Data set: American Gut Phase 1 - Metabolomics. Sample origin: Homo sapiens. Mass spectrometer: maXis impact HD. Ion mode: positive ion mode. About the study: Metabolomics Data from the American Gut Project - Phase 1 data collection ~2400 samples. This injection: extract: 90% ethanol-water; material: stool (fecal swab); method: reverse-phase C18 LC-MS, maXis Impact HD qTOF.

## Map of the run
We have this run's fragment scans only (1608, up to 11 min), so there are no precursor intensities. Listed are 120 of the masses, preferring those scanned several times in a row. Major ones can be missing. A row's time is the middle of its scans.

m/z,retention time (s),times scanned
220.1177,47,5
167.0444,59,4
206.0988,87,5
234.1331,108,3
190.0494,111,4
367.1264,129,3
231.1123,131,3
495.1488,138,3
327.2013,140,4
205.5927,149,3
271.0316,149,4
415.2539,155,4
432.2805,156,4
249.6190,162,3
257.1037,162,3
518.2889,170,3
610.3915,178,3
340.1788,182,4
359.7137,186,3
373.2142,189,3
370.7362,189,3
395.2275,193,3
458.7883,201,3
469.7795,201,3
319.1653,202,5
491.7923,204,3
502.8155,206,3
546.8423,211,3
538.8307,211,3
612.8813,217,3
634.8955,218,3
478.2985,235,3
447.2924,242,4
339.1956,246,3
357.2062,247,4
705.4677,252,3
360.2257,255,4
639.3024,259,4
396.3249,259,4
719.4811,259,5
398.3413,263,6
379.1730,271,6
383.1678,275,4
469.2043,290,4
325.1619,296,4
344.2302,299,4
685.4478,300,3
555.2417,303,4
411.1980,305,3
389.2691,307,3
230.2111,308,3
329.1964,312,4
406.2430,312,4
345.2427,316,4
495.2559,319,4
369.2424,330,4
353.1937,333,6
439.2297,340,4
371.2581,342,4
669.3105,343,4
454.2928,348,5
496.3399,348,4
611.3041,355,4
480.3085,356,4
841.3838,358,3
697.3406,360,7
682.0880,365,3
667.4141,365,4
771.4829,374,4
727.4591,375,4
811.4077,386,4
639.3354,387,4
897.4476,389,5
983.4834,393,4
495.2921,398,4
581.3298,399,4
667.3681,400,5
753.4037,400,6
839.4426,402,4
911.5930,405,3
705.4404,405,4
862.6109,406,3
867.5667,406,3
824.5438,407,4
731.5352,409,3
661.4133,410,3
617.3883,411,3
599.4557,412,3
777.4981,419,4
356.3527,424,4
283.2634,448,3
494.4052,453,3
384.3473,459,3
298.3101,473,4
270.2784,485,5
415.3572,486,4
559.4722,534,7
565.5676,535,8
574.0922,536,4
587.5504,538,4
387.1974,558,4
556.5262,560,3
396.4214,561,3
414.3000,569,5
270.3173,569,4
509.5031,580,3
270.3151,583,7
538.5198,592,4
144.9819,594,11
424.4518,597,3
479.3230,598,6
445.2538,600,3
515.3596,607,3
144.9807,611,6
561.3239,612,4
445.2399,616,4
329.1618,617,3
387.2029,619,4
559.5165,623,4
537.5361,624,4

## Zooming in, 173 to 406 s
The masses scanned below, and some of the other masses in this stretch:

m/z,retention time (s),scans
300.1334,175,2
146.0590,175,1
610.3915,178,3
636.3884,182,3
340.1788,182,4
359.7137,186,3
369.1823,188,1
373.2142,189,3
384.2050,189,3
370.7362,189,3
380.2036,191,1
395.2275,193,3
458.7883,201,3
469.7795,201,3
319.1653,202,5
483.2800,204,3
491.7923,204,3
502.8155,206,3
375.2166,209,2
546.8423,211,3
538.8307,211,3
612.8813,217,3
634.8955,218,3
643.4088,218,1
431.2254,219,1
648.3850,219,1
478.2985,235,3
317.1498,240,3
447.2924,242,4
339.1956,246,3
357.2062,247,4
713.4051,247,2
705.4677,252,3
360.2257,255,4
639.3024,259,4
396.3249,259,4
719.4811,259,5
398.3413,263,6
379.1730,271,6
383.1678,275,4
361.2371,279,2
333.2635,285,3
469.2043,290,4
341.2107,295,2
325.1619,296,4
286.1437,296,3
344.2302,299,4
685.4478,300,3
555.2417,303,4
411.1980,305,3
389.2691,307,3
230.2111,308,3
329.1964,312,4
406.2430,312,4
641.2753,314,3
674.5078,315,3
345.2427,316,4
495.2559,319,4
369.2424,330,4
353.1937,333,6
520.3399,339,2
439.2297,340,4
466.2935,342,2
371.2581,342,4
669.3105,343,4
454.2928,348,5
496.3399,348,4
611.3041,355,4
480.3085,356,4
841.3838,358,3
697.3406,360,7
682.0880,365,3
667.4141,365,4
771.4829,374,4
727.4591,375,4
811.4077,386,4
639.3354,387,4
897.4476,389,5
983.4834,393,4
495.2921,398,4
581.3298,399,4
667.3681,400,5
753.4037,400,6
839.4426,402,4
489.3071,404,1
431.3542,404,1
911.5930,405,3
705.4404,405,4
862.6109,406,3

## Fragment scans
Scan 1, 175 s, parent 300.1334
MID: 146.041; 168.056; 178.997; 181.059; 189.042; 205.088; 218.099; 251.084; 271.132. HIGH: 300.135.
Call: Tentative composition C11H19ClN7O+. This scan alone may not settle the call.

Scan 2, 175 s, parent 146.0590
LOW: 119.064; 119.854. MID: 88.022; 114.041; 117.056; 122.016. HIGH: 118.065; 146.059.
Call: Tentative composition C9H8NO+. This scan alone may not settle the call.

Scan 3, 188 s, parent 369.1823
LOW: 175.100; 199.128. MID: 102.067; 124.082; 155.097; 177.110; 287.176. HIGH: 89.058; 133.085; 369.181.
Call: Tentative composition C20H30ClO4+.

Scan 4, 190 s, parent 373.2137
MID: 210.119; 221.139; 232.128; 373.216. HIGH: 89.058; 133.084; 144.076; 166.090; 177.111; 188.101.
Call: Likely magnesium adduct ion: MgC11H33N4O8+.

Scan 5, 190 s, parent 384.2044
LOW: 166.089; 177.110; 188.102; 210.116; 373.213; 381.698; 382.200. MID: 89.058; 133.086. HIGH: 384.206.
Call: By mass alone: 133.086 C6H13O3+. Often a marker: 133.086 (polyethylene glycol unit); isomers are possible.

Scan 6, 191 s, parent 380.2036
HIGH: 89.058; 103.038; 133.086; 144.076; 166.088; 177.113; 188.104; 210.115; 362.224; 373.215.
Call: By mass alone: 144.076 C5H10N3O2+, 133.086 C6H13O3+. Often a marker: 133.086 (polyethylene glycol unit); isomers are possible.

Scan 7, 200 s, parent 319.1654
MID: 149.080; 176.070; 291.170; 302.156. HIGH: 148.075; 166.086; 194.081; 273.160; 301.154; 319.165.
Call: Fragment formulas: 194.081 C10H12NO3+, 166.086 C9H12NO2+, 148.075 C9H10NO+. C17H23N2O4+; most likely C17H22N2O4 as [M+H]+. No structure assigned.

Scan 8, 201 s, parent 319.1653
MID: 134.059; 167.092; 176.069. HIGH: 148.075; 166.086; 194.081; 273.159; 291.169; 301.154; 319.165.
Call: Assigned ions: 194.081 C10H12NO3+, 166.086 C9H12NO2+, 148.075 C9H10NO+. C17H23N2O4+; most likely C17H22N2O4 as [M+H]+. No structure assigned.

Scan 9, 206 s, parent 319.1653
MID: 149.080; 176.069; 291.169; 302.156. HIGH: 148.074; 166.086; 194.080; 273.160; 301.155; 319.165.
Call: C17H23N2O4+; most likely C17H22N2O4 as [M+H]+. No structure assigned.

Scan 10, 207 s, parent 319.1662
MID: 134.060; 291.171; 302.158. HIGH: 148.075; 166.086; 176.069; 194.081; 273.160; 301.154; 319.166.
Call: Fragment formulas: 194.081 C10H12NO3+, 166.086 C9H12NO2+, 148.075 C9H10NO+. C17H23N2O4+; most likely C17H22N2O4 as [M+H]+. No structure assigned.

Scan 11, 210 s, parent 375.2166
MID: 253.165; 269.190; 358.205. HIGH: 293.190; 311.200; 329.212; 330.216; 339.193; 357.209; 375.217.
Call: Assigned ions: 329.212 C21H29O3+, 311.200 C21H27O2+, 293.190 C21H25O+. C22H31O5+; most likely C22H30O5 as [M+H]+. No structure assigned.

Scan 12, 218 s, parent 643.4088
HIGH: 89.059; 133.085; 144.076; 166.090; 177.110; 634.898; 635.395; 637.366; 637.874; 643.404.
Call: Tentative composition C34H59O11+. This scan alone may not settle the call. Some main peaks are unassigned, so the spectrum may be mixed.

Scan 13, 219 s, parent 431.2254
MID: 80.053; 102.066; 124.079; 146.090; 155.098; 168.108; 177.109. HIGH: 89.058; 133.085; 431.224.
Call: Composition C19H36NaO9+; not identified further. This ion alone may not settle the call.

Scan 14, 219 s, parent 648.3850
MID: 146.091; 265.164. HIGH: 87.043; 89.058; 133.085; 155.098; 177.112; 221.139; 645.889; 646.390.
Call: By mass alone: 146.091 C5H12N3O2+, 87.043 C4H7O2+.

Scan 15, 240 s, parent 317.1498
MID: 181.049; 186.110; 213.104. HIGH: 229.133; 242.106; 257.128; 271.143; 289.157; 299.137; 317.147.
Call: C17H21N2O4+; most likely C17H20N2O4 as [M+H]+. No structure assigned.

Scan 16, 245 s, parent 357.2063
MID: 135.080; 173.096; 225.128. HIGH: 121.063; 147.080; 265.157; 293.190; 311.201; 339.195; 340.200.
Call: C22H29O4+; most likely C22H28O4 as [M+H]+. No structure assigned. Likely class: Steroids and steroid derivatives.
Ranked candidates for C22H28O4 [M+H]+:
- CC(C(=O)O)C1CCC2C3CCC4=CC(=O)C=CC4(C)C3C(=O)CC12C, p=0.08
- CC1CC2C3CCC4=CC(=O)C=CC4(C)C3CCC2(C)C1C(=O)C(=O)O, p=0.05
- CC(C(=O)O)C1CCC2C3CCC4=CC(=O)C=CC4(C)C3CC(=O)C12C (in silico), p=0.05
- CC1CC2C3CCC4=CC(=O)C=CC4(C)C34OC4CC2(C)C1C(=O)CO, p=0.04
- not listed, p=0.78

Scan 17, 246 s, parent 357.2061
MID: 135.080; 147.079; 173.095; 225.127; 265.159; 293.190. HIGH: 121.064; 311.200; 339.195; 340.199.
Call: Composition C22H29O4+; not identified further. Likely class: Steroids and steroid derivatives.

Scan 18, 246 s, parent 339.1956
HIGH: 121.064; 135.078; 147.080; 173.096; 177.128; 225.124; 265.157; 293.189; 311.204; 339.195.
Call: Comes out with scan 16, and the two masses fit one molecule, C22H28O4, as [M+H]+ there and [M+H-H2O]+ here. So this ion is probably C22H27O3+.

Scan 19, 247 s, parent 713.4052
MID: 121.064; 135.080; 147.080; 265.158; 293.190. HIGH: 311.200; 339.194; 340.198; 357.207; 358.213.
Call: Comes out with scan 16, and the two masses fit one molecule, C22H28O4, as [M+H]+ there and [2M+H]+ here. So this ion is probably C44H57O8+.

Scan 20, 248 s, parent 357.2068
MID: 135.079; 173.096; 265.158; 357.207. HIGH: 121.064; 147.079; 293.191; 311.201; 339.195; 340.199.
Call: Composition C22H29O4+; not identified further. Likely class: Steroids and steroid derivatives.

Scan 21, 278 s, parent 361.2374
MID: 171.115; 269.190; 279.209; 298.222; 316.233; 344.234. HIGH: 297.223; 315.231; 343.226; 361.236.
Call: Assigned product ions: 343.226 C22H31O3+, 297.223 C21H29O+. C22H33O4+; most likely C22H32O4 as [M+H]+. No structure assigned.
Ranked candidates for C22H32O4 [M+H]+:
- CC(C(=O)O)C1CCC2C3CCC4CC5CCC4(C)C3(O5)C(=O)CC12C, p=0.10
- CC(=O)C1(O)CCC2C3CC=C4CC(OC=O)CCC4(C)C3CCC21C, p=0.03
- CC(=O)C1(C(=O)O)CCC2C3CC=C4CC(O)CCC4(C)C3CCC21C, p=0.03
- not listed, p=0.84

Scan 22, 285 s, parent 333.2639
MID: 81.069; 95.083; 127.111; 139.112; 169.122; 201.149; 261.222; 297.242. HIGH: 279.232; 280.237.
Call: C18H37O5+; most likely C18H36O5 as [M+H]+. No structure assigned. Likely class: Fatty Acyls.
Ranked candidates for C18H36O5 [M+H]+:
- 10,11,12-trihydroxyoctadecanoic acid, CCCCCCC(O)C(O)C(O)CCCCCCCCC(=O)O, p=0.09
- 9,11,12-trihydroxyoctadecanoic acid, CCCCCCC(O)C(O)CC(O)CCCCCCCC(=O)O, p=0.04
- 9,10,12-trihydroxyoctadecanoic acid, CCCCCCC(O)CC(O)C(O)CCCCCCCC(=O)O, p=0.04
- Isophloionolic acid, O=C(O)CCCCCCCC(O)C(O)CCCCCCCCO, p=0.03
- not listed, p=0.80

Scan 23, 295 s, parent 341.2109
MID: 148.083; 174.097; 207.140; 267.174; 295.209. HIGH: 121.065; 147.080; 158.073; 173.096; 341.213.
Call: Assigned product ions: 173.096 C12H13O+, 147.080 C10H11O+, 121.065 C8H9O+. Composition C22H29O3+; not identified further.
Ranked candidates for C22H28O3 [M+H]+:
- COc1ccc2c(c1)CCC1C2CCC2(C)C1CCC21CCC(=O)O1, p=0.15
- COc1ccc2c(c1)CCC1C2CCC2(C)C3(O)CCC12C=CC3O, p=0.06
- COc1ccc2c(c1)CCC1C2CCC2(C)C3CC(=O)OC(C3)CC12, p=0.03
- not listed, p=0.76

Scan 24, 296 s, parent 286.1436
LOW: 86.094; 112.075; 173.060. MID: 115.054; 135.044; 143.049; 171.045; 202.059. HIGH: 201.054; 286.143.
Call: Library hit: Piperine; C17H19NO3; [M+H]+; O=C(C=CC=Cc1ccc2c(c1)OCO2)N1CCCCC1. Stereochemistry is not determined.

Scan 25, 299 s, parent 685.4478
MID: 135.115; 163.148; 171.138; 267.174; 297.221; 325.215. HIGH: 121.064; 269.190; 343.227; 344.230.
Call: Composition C44H61O6+; not identified further. Likely class: Steroids and steroid derivatives.

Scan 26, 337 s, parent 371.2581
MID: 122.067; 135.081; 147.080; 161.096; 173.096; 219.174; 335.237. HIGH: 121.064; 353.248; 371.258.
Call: Composition C24H35O3+; not identified further. Likely class: Steroids and steroid derivatives.

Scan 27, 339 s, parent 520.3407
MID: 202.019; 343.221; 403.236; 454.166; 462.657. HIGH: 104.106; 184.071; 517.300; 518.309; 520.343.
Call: Level 3: LPC 18:2 | C26H50NO7P | [M+H]+.

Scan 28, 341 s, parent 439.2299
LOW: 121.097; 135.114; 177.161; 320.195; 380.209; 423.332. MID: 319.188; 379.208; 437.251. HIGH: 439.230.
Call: C21H36NaO8+; most likely C21H36O8 as [M+Na]+. No structure assigned. Likely class: Carboxylic acids and derivatives.

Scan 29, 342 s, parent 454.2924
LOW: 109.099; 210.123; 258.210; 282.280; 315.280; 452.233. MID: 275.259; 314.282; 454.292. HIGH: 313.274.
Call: Lipid: LPE 16:0 (C21H44NO7P, [M+H]+). Branching and the place of the chain on the backbone are not determined.

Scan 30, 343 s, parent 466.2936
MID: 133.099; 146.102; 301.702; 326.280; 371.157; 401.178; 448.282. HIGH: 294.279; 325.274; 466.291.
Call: LPE 17:1, C22H44NO7P, [M+H]+; lysophosphatidylethanolamine by its class-specific fragments.

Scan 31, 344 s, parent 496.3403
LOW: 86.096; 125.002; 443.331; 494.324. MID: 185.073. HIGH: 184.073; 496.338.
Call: Composition C24H51NO7P+; not identified further. Likely class: Glycerophospholipids.

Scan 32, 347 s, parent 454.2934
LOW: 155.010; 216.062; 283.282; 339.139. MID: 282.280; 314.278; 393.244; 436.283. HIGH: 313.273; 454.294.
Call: LPE 16:0, C21H44NO7P, [M+H]+; lysophosphatidylethanolamine by its class-specific fragments. The spectrum gives chain length, not branching or attachment site.

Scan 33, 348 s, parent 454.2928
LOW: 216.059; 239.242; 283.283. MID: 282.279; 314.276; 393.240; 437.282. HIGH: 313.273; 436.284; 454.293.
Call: Fragments: 436.284 C21H43NO6P+, 393.240 C19H38O6P+, 313.273 C19H37O3+, 282.279 C18H36NO+. [M+H]+ of LPE 16:0, C21H44NO7P (rule-based lipid annotation). Branching and the place of the chain on the backbone are not determined.

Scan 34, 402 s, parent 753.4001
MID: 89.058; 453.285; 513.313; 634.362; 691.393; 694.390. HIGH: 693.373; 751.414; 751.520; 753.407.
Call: Unassigned.

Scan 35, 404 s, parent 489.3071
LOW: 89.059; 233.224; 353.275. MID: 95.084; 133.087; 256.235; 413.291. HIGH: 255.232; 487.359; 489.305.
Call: Tentative composition C25H45O9+. The call may need more than this one scan.

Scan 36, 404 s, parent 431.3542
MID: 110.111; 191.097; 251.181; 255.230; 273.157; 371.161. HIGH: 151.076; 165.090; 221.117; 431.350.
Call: Tentative composition C28H47O3+. This scan alone may not settle the call.

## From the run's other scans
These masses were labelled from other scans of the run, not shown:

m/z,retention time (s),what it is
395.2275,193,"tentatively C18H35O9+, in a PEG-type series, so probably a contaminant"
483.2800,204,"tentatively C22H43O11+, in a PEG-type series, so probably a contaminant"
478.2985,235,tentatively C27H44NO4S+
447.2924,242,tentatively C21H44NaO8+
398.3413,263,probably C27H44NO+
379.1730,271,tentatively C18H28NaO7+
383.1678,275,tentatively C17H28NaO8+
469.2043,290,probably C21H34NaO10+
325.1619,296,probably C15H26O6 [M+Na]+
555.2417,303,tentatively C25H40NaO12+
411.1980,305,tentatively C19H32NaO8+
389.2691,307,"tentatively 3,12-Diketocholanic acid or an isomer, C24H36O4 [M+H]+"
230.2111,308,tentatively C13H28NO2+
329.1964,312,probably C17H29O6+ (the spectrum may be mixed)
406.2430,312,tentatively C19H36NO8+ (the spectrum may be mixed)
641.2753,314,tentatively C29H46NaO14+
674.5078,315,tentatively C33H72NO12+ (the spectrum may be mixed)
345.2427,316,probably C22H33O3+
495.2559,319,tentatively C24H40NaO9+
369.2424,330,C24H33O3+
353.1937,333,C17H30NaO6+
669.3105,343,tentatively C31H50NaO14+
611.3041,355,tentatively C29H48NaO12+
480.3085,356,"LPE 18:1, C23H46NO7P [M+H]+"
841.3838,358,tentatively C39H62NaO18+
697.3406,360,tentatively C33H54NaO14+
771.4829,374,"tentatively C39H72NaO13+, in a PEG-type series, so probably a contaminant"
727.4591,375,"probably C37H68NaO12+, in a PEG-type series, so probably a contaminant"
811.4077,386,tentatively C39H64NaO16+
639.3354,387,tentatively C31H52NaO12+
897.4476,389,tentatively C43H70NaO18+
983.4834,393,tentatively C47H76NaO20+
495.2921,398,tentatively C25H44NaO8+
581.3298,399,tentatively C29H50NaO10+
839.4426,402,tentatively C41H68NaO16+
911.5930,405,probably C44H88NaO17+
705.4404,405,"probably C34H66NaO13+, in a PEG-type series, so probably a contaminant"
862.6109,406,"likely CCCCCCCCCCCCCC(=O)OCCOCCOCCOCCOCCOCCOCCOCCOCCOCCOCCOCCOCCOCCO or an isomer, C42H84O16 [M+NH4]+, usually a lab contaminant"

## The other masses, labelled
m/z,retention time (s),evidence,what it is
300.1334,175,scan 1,tentatively C11H19ClN7O+
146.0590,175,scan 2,tentatively C9H8NO+
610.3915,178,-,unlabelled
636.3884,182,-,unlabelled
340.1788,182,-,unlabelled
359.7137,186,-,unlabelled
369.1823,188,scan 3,tentatively C20H30ClO4+
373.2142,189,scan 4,"probably a magnesium adduct ion, in a PEG-type series, so probably a contaminant"
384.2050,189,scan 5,unlabelled
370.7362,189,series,"probably an ethoxylated polymer, in a series 44.026 Da apart in neutral mass"
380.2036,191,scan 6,unlabelled
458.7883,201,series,"probably an ethoxylated polymer, in a series 44.026 Da apart in neutral mass"
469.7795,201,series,"probably an ethoxylated polymer, in a series 44.026 Da apart in neutral mass"
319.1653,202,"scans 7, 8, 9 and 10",probably C17H22N2O4 [M+H]+
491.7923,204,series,"probably an ethoxylated polymer, in a series 44.026 Da apart in neutral mass"
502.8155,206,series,"probably an ethoxylated polymer, in a series 44.026 Da apart in neutral mass"
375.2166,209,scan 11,probably C22H30O5 [M+H]+
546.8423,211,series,"probably an ethoxylated polymer, in a series 44.026 Da apart in neutral mass"
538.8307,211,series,"probably an ethoxylated polymer, in a series 44.026 Da apart in neutral mass"
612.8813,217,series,"probably an ethoxylated polymer, in a series 44.026 Da apart in neutral mass"
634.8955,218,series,"probably an ethoxylated polymer, in a series 44.026 Da apart in neutral mass"
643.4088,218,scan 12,tentatively C34H59O11+ (the spectrum may be mixed)
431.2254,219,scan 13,probably C19H36NaO9+
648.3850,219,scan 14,unlabelled
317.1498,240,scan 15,probably C17H20N2O4 [M+H]+
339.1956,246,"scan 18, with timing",probably [M+H-H2O]+ of the molecule that gives 357.2062 (C22H28O4)
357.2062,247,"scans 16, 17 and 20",probably C22H28O4 [M+H]+
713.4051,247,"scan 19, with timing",probably [2M+H]+ of the molecule that gives 357.2062 (C22H28O4)
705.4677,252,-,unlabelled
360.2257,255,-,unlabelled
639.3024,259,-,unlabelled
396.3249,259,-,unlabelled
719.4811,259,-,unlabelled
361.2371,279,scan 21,probably C22H32O4 [M+H]+
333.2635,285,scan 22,probably C18H36O5 [M+H]+
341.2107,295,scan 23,C22H29O3+
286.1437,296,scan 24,"putatively Piperine, C17H19NO3 [M+H]+"
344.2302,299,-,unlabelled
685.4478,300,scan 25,C44H61O6+
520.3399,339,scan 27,"LPC 18:2, C26H50NO7P [M+H]+"
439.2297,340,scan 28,probably C21H36O8 [M+Na]+
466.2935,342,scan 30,"LPE 17:1, C22H44NO7P [M+H]+"
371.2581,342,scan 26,C24H35O3+
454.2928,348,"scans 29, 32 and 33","LPE 16:0, C21H44NO7P [M+H]+"
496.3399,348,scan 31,C24H51NO7P+
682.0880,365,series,"probably an ethoxylated polymer, in a series 44.026 Da apart in neutral mass"
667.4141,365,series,"probably an ethoxylated polymer, in a series 44.026 Da apart in neutral mass"
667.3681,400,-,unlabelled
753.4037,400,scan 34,unlabelled
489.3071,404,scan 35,tentatively C25H45O9+
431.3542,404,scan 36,tentatively C28H47O3+

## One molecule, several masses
- At 247 s, 3 masses probably come from one molecule, C22H28O4: 357.2062 [M+H]+, 339.1956 [M+H-H2O]+ and 713.4051 [2M+H]+.